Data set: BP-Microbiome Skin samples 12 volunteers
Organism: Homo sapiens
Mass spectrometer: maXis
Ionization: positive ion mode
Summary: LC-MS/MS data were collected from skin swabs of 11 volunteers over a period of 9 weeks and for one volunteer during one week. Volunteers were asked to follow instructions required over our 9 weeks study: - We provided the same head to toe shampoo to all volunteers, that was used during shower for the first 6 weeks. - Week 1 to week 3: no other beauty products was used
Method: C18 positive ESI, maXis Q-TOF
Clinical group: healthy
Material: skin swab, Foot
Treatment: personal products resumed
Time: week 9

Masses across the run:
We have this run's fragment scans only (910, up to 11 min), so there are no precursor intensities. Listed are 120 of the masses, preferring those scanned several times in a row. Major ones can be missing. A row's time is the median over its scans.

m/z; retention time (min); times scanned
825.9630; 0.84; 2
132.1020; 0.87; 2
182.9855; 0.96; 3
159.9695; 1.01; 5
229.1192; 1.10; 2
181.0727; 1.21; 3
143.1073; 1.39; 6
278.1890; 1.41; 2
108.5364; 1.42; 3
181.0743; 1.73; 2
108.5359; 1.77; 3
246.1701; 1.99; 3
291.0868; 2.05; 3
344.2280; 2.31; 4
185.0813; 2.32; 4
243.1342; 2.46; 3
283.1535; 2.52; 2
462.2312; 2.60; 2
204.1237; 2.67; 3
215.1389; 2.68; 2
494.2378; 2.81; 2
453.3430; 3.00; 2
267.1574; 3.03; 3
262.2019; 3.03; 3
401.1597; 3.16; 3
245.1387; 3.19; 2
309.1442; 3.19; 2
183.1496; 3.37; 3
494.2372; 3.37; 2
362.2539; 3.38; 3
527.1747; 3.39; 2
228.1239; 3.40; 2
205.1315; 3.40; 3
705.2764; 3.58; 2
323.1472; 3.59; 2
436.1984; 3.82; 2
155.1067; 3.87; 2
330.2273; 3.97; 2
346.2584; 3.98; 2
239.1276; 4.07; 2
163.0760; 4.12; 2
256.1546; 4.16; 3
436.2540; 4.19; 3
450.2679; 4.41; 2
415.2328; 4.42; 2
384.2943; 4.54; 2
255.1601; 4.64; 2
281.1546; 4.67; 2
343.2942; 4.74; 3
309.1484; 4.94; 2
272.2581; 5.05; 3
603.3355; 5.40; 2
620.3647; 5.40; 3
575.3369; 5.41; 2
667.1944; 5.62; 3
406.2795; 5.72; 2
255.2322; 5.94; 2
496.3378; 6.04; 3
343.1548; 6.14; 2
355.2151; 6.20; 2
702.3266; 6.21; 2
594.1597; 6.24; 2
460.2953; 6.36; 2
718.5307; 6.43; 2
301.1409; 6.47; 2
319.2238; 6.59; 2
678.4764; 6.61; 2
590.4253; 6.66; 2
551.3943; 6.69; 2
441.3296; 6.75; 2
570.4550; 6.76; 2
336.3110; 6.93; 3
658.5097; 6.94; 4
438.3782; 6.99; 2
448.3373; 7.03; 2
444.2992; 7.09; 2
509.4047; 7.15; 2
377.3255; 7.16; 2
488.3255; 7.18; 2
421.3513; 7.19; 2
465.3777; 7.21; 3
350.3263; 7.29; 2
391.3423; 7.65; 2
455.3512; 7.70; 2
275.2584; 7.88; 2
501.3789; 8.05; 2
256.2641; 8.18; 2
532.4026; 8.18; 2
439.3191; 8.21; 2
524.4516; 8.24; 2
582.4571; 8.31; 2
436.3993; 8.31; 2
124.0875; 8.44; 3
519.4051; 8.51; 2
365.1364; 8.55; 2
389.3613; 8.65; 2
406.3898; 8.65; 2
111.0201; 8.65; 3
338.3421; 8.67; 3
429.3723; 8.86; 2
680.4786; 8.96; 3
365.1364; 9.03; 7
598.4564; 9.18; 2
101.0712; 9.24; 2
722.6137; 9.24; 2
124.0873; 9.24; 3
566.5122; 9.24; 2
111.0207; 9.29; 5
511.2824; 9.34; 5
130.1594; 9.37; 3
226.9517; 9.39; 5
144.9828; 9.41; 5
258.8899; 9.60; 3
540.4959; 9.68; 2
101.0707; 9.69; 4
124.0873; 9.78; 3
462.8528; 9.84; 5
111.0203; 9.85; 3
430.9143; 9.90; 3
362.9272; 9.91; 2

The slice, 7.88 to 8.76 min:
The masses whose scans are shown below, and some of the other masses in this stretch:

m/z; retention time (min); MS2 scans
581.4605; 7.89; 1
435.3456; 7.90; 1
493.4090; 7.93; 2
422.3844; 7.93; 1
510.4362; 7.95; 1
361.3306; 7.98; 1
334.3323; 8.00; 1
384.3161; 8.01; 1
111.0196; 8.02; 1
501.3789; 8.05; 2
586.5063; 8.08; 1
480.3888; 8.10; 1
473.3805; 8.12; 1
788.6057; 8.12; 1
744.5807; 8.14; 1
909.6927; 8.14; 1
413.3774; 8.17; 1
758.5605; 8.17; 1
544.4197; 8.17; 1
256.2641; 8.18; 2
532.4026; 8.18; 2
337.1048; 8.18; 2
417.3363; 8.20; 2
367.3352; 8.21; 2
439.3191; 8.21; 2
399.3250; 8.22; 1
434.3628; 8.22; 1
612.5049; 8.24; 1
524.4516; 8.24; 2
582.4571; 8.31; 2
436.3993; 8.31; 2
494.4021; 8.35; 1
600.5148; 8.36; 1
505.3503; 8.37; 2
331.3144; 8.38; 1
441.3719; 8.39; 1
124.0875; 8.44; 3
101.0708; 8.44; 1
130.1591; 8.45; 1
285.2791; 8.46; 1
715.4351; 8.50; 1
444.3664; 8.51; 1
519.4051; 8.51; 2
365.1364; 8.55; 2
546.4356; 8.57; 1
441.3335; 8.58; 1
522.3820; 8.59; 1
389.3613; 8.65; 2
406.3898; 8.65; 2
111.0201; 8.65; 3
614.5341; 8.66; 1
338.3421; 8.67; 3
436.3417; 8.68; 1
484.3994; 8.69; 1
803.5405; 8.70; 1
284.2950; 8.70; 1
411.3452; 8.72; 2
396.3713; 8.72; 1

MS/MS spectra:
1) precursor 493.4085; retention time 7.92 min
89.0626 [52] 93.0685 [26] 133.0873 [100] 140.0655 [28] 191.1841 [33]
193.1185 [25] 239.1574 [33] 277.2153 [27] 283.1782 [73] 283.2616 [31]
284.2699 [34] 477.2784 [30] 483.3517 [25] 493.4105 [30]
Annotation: Composition C27H57O7+; not identified further. This scan alone may not settle the call. Much of the strong signal is not assigned to this ion.

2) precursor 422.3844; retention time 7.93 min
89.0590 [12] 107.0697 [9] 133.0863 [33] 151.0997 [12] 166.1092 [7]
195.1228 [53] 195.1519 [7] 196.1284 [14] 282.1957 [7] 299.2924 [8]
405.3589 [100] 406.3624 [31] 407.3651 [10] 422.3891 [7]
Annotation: Ion C23H52NO5+, likely [M+NH4]+ of C23H48O5; structure open. This scan alone may not settle the call.
Candidates for C23H48O5 [M+NH4]+, with the chance of each:
  30% 2-[2-[2-(2-pentadecoxyethoxy)ethoxy]ethoxy]ethanol, CCCCCCCCCCCCCCCOCCOCCOCCOCCO
  70% something else
Fragment ions:
  107.0697 C4H11O3+
  195.1228 C8H19O5+
  405.3589 C23H49O5+ (NH3 lost)

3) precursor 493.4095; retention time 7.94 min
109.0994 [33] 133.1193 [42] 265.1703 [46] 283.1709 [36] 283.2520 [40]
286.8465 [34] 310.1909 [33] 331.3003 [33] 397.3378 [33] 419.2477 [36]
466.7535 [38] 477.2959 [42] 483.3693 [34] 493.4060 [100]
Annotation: Composition C27H57O7+; not identified further. This scan alone may not settle the call. Much of the strong signal is not assigned to this ion.

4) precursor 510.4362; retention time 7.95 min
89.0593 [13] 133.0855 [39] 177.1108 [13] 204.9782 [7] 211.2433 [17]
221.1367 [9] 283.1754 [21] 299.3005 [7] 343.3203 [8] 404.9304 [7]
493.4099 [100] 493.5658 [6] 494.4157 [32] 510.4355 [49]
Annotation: Tentatively CCCCCCCCCCCCCCCOCCOCCOCCOCCOCCOCCO or a related isomer (C27H56O7, [M+NH4]+). Class: Organooxygen compounds.
Fragment ions:
  211.2433 C15H31+
  283.1754 C12H27O7+
  493.4099 C27H57O7+ (NH3 lost)
  510.4355 C27H60NO7+ precursor

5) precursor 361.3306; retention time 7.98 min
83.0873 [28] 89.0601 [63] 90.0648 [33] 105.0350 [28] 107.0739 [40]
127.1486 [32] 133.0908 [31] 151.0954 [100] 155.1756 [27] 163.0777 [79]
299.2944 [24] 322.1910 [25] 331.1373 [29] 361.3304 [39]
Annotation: Tentatively 2-[2-(2-pentadecoxyethoxy)ethoxy]ethanol, CCCCCCCCCCCCCCCOCCOCCOCCO or a related isomer (C21H44O4, [M+H]+). Much of the strong signal is not assigned to this ion.

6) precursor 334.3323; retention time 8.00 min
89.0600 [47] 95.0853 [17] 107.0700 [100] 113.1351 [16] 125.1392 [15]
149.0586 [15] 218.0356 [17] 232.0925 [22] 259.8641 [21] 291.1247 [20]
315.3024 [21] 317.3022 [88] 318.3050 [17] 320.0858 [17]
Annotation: Ion formula probably C19H44NO3+. This scan alone may not settle the call.
Fragment ions:
  95.0853 C7H11+
  107.0700 C4H11O3+
  317.3022 C19H41O3+ (NH3 lost)

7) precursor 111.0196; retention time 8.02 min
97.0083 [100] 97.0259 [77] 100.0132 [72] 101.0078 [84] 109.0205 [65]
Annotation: Ion formula probably C2H8O3P+. This scan alone may not settle the call. Much of the strong signal is not assigned to this ion.

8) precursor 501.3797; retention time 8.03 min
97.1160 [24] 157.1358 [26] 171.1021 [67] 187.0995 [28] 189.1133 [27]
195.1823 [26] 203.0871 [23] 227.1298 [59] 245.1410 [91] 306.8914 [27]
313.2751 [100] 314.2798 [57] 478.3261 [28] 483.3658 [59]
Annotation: Composition C28H53O7+; not identified further. This ion alone may not settle the call.

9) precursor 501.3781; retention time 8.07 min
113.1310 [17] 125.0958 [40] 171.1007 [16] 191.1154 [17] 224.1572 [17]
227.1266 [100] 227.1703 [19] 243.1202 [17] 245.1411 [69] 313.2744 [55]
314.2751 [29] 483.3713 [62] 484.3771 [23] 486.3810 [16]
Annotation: Composition C28H53O7+; not identified further. This ion alone may not settle the call. Much of the strong signal is not assigned to this ion.

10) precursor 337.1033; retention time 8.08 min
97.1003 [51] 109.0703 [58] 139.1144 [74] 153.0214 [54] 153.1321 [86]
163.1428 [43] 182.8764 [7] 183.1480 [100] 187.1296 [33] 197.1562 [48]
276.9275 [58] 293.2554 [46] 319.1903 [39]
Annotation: By mass alone: 163.1428 C7H19N2O2+, 97.1003 C7H13+.

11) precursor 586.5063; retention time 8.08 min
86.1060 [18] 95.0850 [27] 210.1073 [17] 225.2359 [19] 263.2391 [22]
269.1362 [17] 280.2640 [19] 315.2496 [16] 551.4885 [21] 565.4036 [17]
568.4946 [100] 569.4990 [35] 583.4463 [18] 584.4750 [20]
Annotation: Ion formula probably C34H68NO6+. Much of the strong signal is not assigned to this ion.

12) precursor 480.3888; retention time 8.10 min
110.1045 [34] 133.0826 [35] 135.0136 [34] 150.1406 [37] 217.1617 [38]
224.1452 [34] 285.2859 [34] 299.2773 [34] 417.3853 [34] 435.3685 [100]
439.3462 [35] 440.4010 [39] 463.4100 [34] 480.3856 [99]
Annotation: Precursor loses CH3NO to 435.3685.

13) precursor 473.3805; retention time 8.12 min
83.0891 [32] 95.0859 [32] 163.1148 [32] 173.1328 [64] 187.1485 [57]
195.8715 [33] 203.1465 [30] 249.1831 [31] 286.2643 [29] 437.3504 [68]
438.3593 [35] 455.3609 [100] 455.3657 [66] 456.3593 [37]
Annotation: By mass alone: 173.1328 C13H17+, 95.0859 C7H11+.

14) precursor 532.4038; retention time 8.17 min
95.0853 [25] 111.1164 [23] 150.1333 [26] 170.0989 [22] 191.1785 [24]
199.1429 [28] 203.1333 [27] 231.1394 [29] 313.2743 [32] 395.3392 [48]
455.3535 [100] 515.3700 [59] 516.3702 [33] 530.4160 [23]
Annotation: Ion formula probably C32H54NO5+. This scan alone may not settle the call.
Fragment ions:
  95.0853 C7H11+
  111.1164 C8H15+
  191.1785 C14H23+
  231.1394 C15H19O2+
  313.2743 C19H37O3+
  455.3535 C30H47O3+ (C2H7NO2 lost)
  515.3700 C32H51O5+ (NH3 lost)
  516.3702 C31H50NO5+ (CH4 lost)

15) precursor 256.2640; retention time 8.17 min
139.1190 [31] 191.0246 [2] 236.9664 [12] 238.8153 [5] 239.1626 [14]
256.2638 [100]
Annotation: Ion formula probably C16H34NO+. This scan alone may not settle the call.

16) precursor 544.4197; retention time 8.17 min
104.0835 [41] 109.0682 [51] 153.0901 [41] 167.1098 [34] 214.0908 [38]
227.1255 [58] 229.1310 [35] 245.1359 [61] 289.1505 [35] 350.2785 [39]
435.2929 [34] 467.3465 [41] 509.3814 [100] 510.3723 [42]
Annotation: Precursor loses H2O + NH3 to 509.3814.

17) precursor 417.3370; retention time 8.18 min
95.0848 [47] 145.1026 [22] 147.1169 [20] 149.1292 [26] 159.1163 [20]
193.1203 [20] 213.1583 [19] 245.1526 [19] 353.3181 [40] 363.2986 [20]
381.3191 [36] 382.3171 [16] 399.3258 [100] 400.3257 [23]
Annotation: Composition C27H45O3+; not identified further.

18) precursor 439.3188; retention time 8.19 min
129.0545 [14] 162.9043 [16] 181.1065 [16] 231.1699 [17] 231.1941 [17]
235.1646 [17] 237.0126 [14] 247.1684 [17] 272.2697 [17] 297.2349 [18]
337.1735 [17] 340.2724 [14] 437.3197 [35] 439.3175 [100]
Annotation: Composition C27H44NaO3+; not identified further. This ion alone may not settle the call. Much of the strong signal is not assigned to this ion.

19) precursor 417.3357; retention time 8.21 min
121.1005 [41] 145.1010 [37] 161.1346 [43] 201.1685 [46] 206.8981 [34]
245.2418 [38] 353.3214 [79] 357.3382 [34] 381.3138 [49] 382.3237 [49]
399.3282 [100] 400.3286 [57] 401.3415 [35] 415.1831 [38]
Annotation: Precursor loses 2 H2O to 381.3138, CH2O2 + H2O to 353.3214. By mass alone: 145.1010 C11H13+.

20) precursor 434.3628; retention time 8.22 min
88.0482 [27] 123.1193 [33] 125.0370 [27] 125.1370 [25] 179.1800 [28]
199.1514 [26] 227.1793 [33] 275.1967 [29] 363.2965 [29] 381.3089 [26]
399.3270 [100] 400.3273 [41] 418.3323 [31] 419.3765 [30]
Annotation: Ion formula probably C27H48NO3+. Much of the strong signal is not assigned to this ion.

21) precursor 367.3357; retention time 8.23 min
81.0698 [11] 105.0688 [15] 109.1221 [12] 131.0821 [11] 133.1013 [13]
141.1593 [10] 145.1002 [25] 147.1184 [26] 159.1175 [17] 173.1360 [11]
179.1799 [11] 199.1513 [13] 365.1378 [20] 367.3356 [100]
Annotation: Ion formula probably C27H43+.

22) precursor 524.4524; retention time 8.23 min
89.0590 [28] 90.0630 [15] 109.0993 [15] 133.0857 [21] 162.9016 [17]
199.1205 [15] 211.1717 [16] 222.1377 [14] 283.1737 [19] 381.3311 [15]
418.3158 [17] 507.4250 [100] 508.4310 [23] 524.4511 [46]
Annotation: Composition C28H62NO7+; not identified further. This scan alone may not settle the call.

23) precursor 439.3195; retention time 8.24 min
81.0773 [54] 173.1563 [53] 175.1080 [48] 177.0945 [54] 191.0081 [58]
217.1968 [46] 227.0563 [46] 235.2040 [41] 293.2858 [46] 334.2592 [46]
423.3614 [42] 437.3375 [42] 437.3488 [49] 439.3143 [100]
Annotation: Composition C27H44NaO3+; not identified further. This ion alone may not settle the call. Much of the strong signal is not assigned to this ion.

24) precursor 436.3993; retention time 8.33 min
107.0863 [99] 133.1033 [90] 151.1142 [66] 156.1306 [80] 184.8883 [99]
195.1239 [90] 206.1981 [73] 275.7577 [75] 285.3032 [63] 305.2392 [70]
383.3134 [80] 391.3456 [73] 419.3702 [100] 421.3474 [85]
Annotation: Ion formula probably C24H54NO5+. This scan alone may not settle the call. Much of the strong signal is not assigned to this ion.

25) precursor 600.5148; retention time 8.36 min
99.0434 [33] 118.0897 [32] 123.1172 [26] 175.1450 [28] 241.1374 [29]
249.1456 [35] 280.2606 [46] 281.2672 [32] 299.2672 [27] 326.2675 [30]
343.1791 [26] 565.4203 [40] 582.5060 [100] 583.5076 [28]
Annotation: Ion formula probably C35H70NO6+. This scan alone may not settle the call. Much of the strong signal is not assigned to this ion.

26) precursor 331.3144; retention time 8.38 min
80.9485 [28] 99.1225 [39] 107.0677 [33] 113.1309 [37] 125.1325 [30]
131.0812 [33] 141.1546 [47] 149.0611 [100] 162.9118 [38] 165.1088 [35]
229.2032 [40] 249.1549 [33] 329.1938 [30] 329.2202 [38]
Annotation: By mass alone: 125.1325 C9H17+, 113.1309 C8H17+.

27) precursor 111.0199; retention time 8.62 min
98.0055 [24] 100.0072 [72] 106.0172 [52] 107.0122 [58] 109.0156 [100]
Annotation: Ion formula probably C2H8O3P+. This scan alone may not settle the call. Much of the strong signal is not assigned to this ion.

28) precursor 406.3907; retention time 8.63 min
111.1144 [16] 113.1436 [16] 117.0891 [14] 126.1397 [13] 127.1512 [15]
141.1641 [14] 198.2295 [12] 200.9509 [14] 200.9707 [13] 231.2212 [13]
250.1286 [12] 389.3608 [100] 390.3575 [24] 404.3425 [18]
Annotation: Composition C23H52NO4+; not identified further. This scan alone may not settle the call. Much of the strong signal is not assigned to this ion.

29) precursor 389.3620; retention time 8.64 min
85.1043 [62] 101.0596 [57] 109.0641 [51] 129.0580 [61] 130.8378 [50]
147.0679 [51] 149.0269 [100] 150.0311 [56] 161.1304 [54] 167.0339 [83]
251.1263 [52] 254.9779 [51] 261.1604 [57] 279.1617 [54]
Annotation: Ion formula probably C23H49O4+. This ion alone may not settle the call. Much of the strong signal is not assigned to this ion.

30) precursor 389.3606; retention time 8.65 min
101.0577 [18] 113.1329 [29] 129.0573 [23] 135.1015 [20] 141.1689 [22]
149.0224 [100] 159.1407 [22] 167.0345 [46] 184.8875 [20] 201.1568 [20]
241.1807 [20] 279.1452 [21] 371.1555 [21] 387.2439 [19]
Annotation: By mass alone: 135.1015 C6H15O3+, 113.1329 C8H17+.

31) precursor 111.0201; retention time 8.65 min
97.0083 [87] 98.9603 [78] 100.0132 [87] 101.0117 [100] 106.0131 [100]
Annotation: Ion formula probably C2H8O3P+. This scan alone may not settle the call. Much of the strong signal is not assigned to this ion.

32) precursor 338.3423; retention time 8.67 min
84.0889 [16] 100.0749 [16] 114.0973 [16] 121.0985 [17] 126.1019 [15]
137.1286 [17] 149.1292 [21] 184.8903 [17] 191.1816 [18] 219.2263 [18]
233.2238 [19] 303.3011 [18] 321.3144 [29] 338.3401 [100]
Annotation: Ion formula probably C22H44NO+.

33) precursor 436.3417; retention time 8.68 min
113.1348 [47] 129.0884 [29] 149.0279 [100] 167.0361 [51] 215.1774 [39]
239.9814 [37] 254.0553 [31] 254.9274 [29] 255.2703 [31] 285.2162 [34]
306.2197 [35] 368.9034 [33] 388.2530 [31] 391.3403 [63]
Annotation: Ion formula probably C26H46NO4+. Much of the strong signal is not assigned to this ion.

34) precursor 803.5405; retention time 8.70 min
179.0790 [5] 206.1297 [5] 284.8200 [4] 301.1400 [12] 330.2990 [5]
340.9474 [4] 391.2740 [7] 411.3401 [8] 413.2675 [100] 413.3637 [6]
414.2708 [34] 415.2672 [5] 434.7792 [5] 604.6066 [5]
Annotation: Ion formula probably C48H76NaO8+.
Fragment ions:
  301.1400 C16H22NaO4+
  413.3637 C25H49O4+

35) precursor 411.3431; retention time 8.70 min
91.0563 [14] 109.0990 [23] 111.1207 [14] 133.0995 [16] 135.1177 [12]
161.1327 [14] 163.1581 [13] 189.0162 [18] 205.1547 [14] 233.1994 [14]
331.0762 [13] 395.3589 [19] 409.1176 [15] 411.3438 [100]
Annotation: Ion formula probably C23H48NaO4+. This ion alone may not settle the call.

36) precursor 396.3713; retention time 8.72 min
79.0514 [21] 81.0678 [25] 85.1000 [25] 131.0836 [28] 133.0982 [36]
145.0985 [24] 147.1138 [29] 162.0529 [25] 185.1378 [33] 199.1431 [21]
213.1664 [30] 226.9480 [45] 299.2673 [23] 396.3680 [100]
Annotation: Ion formula probably C29H47+. The selected precursor is its M+1 isotope peak.

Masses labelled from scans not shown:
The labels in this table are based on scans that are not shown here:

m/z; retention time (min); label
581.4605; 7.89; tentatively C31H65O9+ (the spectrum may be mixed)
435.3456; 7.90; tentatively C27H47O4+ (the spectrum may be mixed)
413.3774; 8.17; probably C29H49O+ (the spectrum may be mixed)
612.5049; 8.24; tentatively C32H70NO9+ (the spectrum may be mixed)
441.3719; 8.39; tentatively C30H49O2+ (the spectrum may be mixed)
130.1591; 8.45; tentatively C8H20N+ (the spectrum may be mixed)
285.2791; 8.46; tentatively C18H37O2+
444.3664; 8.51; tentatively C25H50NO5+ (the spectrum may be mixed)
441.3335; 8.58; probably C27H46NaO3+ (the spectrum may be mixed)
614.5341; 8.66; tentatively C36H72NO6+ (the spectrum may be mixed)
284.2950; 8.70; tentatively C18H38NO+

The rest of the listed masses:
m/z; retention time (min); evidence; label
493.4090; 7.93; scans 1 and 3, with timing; probably [M+H]+ of the molecule that gives 510.4362 (tentatively CCCCCCCCCCCCCCCOCCOCCOCCOCCOCCOCCO or an isomer), usually a lab contaminant
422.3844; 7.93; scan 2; probably C23H48O5 [M+NH4]+
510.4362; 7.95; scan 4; tentatively CCCCCCCCCCCCCCCOCCOCCOCCOCCOCCOCCO or an isomer, C27H56O7 [M+NH4]+, usually a lab contaminant
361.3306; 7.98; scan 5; tentatively 2-[2-(2-pentadecoxyethoxy)ethoxy]ethanol or an isomer, C21H44O4 [M+H]+ (the spectrum may be mixed), usually a lab contaminant
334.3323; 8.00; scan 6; tentatively C19H44NO3+
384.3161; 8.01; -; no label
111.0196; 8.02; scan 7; tentatively C2H8O3P+ (the spectrum may be mixed)
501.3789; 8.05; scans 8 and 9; probably C28H53O7+
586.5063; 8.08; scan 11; tentatively C34H68NO6+ (the spectrum may be mixed)
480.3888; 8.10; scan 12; no label
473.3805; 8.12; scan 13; no label
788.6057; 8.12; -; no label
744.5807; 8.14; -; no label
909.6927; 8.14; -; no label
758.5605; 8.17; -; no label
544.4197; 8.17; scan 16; no label
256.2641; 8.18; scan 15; tentatively C16H34NO+
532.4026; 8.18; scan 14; tentatively C32H54NO5+
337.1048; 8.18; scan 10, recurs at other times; no label (perhaps background, or a peak's tail)
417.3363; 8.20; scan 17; probably C27H45O3+
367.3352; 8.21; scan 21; tentatively C27H43+
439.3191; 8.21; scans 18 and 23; probably C27H44NaO3+ (the spectrum may be mixed)
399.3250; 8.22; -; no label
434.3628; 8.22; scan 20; tentatively C27H48NO3+ (the spectrum may be mixed)
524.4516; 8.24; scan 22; probably C28H62NO7+
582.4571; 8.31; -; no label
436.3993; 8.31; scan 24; tentatively C24H54NO5+ (the spectrum may be mixed)
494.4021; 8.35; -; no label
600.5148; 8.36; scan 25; tentatively C35H70NO6+ (the spectrum may be mixed)
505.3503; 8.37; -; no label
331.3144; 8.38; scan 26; no label
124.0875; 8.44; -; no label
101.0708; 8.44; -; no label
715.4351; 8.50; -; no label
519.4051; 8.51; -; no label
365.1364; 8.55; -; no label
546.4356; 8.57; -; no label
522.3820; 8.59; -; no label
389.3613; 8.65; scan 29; tentatively C23H49O4+ (the spectrum may be mixed)
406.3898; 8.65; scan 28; probably C23H52NO4+ (the spectrum may be mixed)
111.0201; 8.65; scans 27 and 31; tentatively C2H8O3P+ (the spectrum may be mixed)
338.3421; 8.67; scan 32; tentatively C22H44NO+
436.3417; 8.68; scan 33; tentatively C26H46NO4+ (the spectrum may be mixed)
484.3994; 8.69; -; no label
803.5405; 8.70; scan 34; tentatively C48H76NaO8+
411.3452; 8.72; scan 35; tentatively C23H48NaO4+
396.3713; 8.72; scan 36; perhaps an isotope peak of C29H47+

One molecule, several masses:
- At 7.95 min, 2 masses probably come from one molecule, tentatively CCCCCCCCCCCCCCCOCCOCCOCCOCCOCCOCCO or an isomer (C27H56O7), usually a lab contaminant: 510.4362 [M+NH4]+ and 493.4090 [M+H]+.